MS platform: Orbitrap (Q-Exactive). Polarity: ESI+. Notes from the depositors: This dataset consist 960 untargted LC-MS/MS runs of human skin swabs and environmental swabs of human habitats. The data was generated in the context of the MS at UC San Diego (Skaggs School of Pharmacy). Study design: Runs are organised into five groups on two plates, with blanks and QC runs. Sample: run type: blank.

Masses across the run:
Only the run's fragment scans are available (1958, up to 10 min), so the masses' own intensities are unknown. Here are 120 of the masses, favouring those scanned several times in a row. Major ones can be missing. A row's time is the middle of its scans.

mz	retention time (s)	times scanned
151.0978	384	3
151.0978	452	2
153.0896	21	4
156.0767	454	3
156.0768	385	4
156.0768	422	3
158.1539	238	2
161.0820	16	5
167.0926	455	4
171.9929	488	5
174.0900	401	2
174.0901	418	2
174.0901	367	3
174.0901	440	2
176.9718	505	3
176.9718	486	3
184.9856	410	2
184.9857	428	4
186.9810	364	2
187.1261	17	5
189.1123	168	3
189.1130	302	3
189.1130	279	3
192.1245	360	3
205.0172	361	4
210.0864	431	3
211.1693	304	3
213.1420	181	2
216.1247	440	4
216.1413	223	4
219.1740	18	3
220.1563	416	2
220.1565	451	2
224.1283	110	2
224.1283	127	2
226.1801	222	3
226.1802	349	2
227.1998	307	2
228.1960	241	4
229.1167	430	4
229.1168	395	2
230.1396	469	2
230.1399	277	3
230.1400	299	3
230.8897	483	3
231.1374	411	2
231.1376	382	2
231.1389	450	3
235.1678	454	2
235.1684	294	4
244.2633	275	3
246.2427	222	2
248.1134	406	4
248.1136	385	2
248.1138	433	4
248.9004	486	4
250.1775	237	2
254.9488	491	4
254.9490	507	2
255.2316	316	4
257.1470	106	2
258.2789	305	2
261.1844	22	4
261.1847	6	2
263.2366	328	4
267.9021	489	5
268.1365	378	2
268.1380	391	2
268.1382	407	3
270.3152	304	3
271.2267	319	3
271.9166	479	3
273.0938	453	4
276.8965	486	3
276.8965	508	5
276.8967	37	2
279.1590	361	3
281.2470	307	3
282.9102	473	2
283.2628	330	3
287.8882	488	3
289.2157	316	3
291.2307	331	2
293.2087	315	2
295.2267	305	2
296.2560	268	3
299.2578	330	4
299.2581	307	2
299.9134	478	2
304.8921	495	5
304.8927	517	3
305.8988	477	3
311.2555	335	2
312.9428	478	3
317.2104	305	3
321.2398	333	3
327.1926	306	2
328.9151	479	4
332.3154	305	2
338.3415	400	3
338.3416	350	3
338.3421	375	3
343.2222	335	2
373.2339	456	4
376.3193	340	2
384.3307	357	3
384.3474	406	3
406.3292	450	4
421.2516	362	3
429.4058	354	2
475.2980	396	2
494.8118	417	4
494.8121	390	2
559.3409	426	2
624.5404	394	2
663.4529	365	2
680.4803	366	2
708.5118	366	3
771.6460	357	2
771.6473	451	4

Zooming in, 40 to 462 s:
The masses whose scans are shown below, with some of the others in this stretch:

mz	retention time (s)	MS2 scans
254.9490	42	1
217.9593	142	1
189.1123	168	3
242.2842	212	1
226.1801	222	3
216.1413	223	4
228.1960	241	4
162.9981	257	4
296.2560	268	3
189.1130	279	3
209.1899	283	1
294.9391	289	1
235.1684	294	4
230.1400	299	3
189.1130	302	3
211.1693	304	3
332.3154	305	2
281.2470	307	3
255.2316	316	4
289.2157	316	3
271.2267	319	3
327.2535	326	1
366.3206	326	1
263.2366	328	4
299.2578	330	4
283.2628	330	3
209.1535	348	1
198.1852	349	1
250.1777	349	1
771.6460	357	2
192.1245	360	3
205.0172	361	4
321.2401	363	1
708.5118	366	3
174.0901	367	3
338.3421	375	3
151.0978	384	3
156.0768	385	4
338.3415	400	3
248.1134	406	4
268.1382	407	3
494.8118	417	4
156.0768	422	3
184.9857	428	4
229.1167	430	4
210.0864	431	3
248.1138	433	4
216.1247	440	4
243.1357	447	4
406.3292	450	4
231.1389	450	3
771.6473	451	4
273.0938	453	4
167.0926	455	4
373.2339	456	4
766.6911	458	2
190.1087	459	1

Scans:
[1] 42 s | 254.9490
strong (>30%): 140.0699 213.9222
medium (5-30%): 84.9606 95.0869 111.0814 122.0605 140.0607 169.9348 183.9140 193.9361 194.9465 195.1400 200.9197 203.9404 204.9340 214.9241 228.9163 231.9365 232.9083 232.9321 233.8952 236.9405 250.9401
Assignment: Likely inorganic or metal-containing ion.

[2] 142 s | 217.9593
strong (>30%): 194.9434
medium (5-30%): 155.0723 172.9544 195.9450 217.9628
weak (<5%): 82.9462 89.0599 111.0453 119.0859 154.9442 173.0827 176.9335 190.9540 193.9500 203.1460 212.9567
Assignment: Likely inorganic or metal-containing ion.

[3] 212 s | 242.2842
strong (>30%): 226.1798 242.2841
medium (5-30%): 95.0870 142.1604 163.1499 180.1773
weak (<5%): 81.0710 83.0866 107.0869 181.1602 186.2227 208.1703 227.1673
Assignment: Composition C16H36N+; not identified further. A better scan would help confirm this.

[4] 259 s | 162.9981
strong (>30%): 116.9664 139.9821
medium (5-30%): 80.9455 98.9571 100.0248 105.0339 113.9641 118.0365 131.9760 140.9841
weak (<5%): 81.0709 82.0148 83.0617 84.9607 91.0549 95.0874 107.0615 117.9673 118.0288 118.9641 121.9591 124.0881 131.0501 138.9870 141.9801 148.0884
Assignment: Likely inorganic or metal-containing ion.

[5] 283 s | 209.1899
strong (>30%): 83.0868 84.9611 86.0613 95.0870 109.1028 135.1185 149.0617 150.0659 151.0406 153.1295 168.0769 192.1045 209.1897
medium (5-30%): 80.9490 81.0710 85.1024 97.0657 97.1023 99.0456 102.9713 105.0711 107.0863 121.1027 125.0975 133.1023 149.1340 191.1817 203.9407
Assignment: Composition C14H25O+; not identified further. A better scan would help confirm this. Some main peaks are unassigned, so the spectrum may be mixed.

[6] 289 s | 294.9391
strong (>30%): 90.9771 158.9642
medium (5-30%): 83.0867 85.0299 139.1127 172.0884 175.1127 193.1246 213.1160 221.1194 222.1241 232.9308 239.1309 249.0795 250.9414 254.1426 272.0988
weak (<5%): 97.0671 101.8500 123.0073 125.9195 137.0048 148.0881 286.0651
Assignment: Likely salt cluster ion. A better scan would help confirm this.

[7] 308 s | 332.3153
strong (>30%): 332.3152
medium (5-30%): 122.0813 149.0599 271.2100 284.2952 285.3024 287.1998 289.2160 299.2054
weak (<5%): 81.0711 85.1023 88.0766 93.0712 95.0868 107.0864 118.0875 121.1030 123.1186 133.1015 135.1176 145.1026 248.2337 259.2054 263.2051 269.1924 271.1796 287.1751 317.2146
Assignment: Tentative composition C19H42NO3+. A better scan would help confirm this.
Peak formulas, by exact mass:
m/z 332.3152 C19H42NO3+ precursor
m/z 284.2952 C18H38NO+ (CH4O2 lost)
m/z 135.1176 C10H15+
m/z 133.1015 C10H13+
m/z 122.0813 C4H12NO3+
m/z 118.0875 C5H12NO2+
m/z 107.0864 C8H11+
m/z 95.0868 C7H11+
m/z 88.0766 C4H10NO+
m/z 85.1023 C6H13+

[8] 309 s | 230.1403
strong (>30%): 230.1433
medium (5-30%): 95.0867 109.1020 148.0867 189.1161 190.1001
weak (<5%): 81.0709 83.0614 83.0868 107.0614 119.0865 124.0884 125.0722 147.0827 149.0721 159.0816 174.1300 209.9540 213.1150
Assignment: Precursor loses NH3 to 213.1150. Fragments with one fitting formula: 148.0867 C8H10N3+, 109.1020 C8H13+. No confident formula. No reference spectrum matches.

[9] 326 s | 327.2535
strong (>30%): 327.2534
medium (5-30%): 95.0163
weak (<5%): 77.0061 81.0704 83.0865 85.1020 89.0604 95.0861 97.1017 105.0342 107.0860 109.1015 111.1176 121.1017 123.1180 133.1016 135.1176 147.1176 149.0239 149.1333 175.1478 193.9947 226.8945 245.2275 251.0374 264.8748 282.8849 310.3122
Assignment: Tentative composition C19H35O4+.
Peak formulas, by exact mass:
m/z 327.2534 C19H35O4+ precursor
m/z 245.2275 C18H29+
m/z 175.1478 C13H19+
m/z 149.1333 C11H17+
m/z 147.1176 C11H15+
m/z 135.1176 C10H15+
m/z 133.1016 C10H13+
m/z 123.1180 C9H15+
m/z 121.1017 C9H13+
m/z 111.1176 C8H15+
m/z 109.1015 C8H13+
m/z 107.0860 C8H11+
m/z 105.0342 C7H5O+
m/z 97.1017 C7H13+
m/z 95.0861 C7H11+
m/z 85.1020 C6H13+
m/z 83.0865 C6H11+
m/z 81.0704 C6H9+

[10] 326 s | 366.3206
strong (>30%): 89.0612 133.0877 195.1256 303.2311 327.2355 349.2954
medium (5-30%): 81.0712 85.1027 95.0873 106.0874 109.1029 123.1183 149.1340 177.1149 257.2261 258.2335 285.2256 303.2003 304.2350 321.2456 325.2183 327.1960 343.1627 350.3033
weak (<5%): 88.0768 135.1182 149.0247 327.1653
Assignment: Tentative composition C19H44NO5+. This ion alone may not settle the call. Some main peaks are unassigned, so the spectrum may be mixed.

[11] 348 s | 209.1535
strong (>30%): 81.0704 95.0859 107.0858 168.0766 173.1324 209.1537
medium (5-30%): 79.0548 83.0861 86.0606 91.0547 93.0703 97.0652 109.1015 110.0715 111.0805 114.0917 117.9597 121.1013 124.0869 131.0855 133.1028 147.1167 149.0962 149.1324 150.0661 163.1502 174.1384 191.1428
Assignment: Composition C13H21O2+; not identified further.
Peak formulas, by exact mass:
m/z 209.1537 C13H21O2+ precursor
m/z 191.1428 C13H19O+ (H2O lost)
m/z 173.1324 C13H17+ (2 H2O lost)
m/z 149.1324 C11H17+ (C2H4O2 lost)
m/z 149.0962 C10H13O+ (C3H8O lost)
m/z 147.1167 C11H15+ (C2H6O2 lost)
m/z 131.0855 C10H11+
m/z 121.1013 C9H13+ (C4H8O2 lost)
m/z 111.0805 C7H11O+ (C6H10O lost)
m/z 109.1015 C8H13+
m/z 107.0858 C8H11+
m/z 97.0652 C6H9O+
m/z 95.0859 C7H11+
m/z 93.0703 C7H9+
m/z 91.0547 C7H7+
m/z 83.0861 C6H11+
m/z 81.0704 C6H9+
m/z 79.0548 C6H7+

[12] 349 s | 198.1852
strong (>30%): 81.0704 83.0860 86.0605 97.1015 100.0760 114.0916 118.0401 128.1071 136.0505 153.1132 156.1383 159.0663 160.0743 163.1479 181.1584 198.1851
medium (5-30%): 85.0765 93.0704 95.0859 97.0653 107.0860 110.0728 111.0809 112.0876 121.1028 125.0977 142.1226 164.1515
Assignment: Likely formula C12H23NO ([M+H]+, ion C12H24NO+).
Peak formulas, by exact mass:
m/z 198.1851 C12H24NO+ precursor
m/z 181.1584 C12H21O+ (NH3 lost)
m/z 163.1479 C12H19+ (H2O + NH3 lost)
m/z 156.1383 C9H18NO+ (C3H6 lost)
m/z 142.1226 C8H16NO+ (C4H8 lost)
m/z 128.1071 C7H14NO+ (C5H10 lost)
m/z 114.0916 C6H12NO+ (C6H12 lost)
m/z 111.0809 C7H11O+ (C5H13N lost)
m/z 107.0860 C8H11+
m/z 100.0760 C5H10NO+ (C7H14 lost)
m/z 97.1015 C7H13+
m/z 97.0653 C6H9O+
m/z 95.0859 C7H11+
m/z 93.0704 C7H9+
m/z 86.0605 C4H8NO+
m/z 83.0860 C6H11+
m/z 81.0704 C6H9+

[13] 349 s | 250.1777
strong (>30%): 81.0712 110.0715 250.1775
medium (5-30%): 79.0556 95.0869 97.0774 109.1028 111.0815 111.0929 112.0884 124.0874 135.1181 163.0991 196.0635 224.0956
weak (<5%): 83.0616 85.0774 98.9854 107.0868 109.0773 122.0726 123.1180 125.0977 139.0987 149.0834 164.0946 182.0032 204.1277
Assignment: Composition C13H25NNaO2+; not identified further. This ion alone may not settle the call.

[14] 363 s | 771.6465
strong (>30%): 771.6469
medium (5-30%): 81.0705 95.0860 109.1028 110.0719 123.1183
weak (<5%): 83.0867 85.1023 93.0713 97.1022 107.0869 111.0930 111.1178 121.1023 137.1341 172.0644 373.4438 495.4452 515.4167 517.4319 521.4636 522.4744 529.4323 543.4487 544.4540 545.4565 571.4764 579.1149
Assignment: Tentative composition C47H88NaO6+.

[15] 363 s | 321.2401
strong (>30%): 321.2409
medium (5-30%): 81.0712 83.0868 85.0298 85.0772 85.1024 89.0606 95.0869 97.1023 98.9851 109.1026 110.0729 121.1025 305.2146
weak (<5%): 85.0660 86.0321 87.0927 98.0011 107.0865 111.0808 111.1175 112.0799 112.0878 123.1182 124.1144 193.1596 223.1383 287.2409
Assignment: Composition C18H34NaO3+; not identified further. This ion alone may not settle the call.

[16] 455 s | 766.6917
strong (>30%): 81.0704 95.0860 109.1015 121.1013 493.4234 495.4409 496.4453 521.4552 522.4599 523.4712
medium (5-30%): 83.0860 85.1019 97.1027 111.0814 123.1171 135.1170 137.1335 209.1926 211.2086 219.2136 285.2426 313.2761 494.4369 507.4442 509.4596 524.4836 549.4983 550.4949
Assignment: [M+NH4]+ of TG 44:1, C47H88O6 (rule-based lipid annotation).
Peak formulas, by exact mass:
m/z 523.4712 C33H63O4+
m/z 509.4596 C32H61O4+
m/z 507.4442 C32H59O4+
m/z 495.4409 C31H59O4+
m/z 313.2761 C19H37O3+
m/z 285.2426 C17H33O3+
m/z 137.1335 C10H17+
m/z 135.1170 C10H15+
m/z 123.1171 C9H15+
m/z 121.1013 C9H13+
m/z 111.0814 C7H11O+
m/z 109.1015 C8H13+
m/z 95.0860 C7H11+
m/z 85.1019 C6H13+
m/z 83.0860 C6H11+
m/z 81.0704 C6H9+

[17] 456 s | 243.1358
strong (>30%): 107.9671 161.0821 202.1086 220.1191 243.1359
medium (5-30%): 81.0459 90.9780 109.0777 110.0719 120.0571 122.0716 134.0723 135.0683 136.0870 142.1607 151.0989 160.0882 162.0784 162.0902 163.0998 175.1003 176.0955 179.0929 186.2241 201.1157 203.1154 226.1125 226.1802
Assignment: Composition C12H15N6+; not identified further. This ion alone may not settle the call.
Peak formulas, by exact mass:
m/z 243.1359 C12H15N6+ precursor
m/z 202.1086 C10H12N5+ (C2H3N lost)
m/z 162.0784 C7H8N5+ (C5H7N lost)
m/z 161.0821 C8H9N4+ (C4H6N2 lost)
m/z 160.0882 C9H10N3+ (C3H5N3 lost)
m/z 151.0989 C7H11N4+ (C5H4N2 lost)
m/z 136.0870 C7H10N3+
m/z 134.0723 C7H8N3+
m/z 122.0716 C6H8N3+
m/z 110.0719 C5H8N3+
m/z 81.0459 C4H5N2+

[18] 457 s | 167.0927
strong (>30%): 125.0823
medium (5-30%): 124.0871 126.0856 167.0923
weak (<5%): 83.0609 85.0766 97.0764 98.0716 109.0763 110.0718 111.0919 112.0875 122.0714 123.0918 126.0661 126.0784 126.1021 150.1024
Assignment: Likely formula C7H10N4O ([M+H]+, ion C7H11N4O+).
Peak formulas, by exact mass:
m/z 167.0923 C7H11N4O+ precursor
m/z 125.0823 C5H9N4+ (C2H2O lost)
m/z 124.0871 C6H10N3+ (HNCO lost)
Candidates for C7H10N4O [M+H]+, with the chance of each:
CC(=O)Nc1nc(C)nc(C)n1 (in silico) (6%)
CC(=O)Nc1nnc(C)c(C)n1 (in silico) (5%)
N-[6-(methylamino)pyrimidin-4-yl]acetamide, CNc1cc(NC(C)=O)ncn1 (4%)
not listed (85%)

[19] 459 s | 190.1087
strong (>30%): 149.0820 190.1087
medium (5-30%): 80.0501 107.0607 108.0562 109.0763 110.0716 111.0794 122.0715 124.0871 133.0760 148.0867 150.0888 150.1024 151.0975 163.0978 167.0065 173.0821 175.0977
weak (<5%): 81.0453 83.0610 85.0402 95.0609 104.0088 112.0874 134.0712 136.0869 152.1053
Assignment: Composition C9H12N5+; not identified further.
Peak formulas, by exact mass:
m/z 190.1087 C9H12N5+ precursor
m/z 173.0821 C9H9N4+ (NH3 lost)
m/z 163.0978 C8H11N4+ (HCN lost)
m/z 151.0975 C7H11N4+ (C2HN lost)
m/z 150.1024 C8H12N3+ (CN2 lost)
m/z 149.0820 C7H9N4+ (C2H3N lost)
m/z 148.0867 C8H10N3+ (CH2N2 lost)
m/z 134.0712 C7H8N3+ (C2H4N2 lost)
m/z 133.0760 C8H9N2+ (CH3N3 lost)
m/z 124.0871 C6H10N3+ (C3H2N2 lost)
m/z 122.0715 C6H8N3+ (C3H4N2 lost)
m/z 112.0874 C5H10N3+ (C4H2N2 lost)
m/z 110.0716 C5H8N3+ (C4H4N2 lost)
m/z 109.0763 C6H9N2+ (C3H3N3 lost)
m/z 108.0562 C5H6N3+ (C4H6N2 lost)
m/z 107.0607 C6H7N2+ (C3H5N3 lost)
m/z 81.0453 C4H5N2+
m/z 80.0501 C5H6N+

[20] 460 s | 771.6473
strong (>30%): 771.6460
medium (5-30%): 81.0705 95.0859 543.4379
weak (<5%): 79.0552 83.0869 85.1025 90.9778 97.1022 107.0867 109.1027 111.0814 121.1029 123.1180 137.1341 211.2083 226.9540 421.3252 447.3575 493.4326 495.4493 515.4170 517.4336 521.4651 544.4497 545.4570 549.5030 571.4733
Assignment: Tentative composition C47H88NaO6+.
Peak formulas, by exact mass:
m/z 771.6460 C47H88NaO6+ precursor
m/z 571.4733 C35H64NaO4+
m/z 549.5030 C37H66NaO+
m/z 543.4379 C33H60NaO4+
m/z 123.1180 C9H15+
m/z 111.0814 C7H11O+
m/z 107.0867 C8H11+
m/z 97.1022 C7H13+
m/z 95.0859 C7H11+
m/z 81.0705 C6H9+
m/z 79.0552 C6H7+

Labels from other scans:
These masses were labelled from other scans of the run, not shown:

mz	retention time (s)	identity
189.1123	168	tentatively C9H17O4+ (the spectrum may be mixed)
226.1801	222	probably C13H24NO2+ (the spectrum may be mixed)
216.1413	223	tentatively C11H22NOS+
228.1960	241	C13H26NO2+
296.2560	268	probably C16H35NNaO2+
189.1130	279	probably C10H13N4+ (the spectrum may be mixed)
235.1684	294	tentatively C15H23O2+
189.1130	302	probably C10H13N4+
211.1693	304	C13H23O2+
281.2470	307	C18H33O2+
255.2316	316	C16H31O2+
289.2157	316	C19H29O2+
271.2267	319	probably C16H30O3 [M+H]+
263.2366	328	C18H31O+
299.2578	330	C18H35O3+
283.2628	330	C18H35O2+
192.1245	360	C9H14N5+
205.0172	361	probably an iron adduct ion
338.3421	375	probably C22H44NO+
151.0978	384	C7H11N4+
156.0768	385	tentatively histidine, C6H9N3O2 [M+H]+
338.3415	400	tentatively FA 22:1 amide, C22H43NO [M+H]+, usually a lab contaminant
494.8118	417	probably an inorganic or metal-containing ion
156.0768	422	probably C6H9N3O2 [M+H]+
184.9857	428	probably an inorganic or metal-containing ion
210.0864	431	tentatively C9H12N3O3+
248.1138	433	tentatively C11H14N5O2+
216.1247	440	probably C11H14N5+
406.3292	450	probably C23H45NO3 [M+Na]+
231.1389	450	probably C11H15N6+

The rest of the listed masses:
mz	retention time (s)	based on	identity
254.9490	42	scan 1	probably an inorganic or metal-containing ion
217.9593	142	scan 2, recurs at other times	probably an inorganic or metal-containing ion (perhaps background, or a peak's tail)
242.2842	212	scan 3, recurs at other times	probably C16H36N+ (perhaps background, or a peak's tail)
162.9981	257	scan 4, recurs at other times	probably an inorganic or metal-containing ion (perhaps background, or a peak's tail)
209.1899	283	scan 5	probably C14H25O+ (the spectrum may be mixed)
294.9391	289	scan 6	probably a salt cluster ion
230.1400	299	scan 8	unassigned
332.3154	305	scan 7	tentatively C19H42NO3+
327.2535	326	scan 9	tentatively C19H35O4+
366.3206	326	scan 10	tentatively C19H44NO5+ (the spectrum may be mixed), in a PEG-type series, so probably a contaminant
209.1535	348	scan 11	C13H21O2+
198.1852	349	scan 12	probably C12H23NO [M+H]+
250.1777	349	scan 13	probably C13H25NNaO2+
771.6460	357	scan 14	tentatively C47H88NaO6+
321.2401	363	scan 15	probably C18H34NaO3+
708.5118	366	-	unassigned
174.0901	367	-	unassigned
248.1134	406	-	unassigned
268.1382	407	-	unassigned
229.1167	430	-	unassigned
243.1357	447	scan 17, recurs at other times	probably C12H15N6+ (perhaps background, or a peak's tail)
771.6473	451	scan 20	tentatively C47H88NaO6+
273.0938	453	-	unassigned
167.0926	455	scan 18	probably C7H10N4O [M+H]+
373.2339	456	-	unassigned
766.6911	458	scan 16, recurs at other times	TG 44:1, C47H88O6 [M+NH4]+ (perhaps background, or a peak's tail)
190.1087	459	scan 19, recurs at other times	C9H12N5+ (perhaps background, or a peak's tail)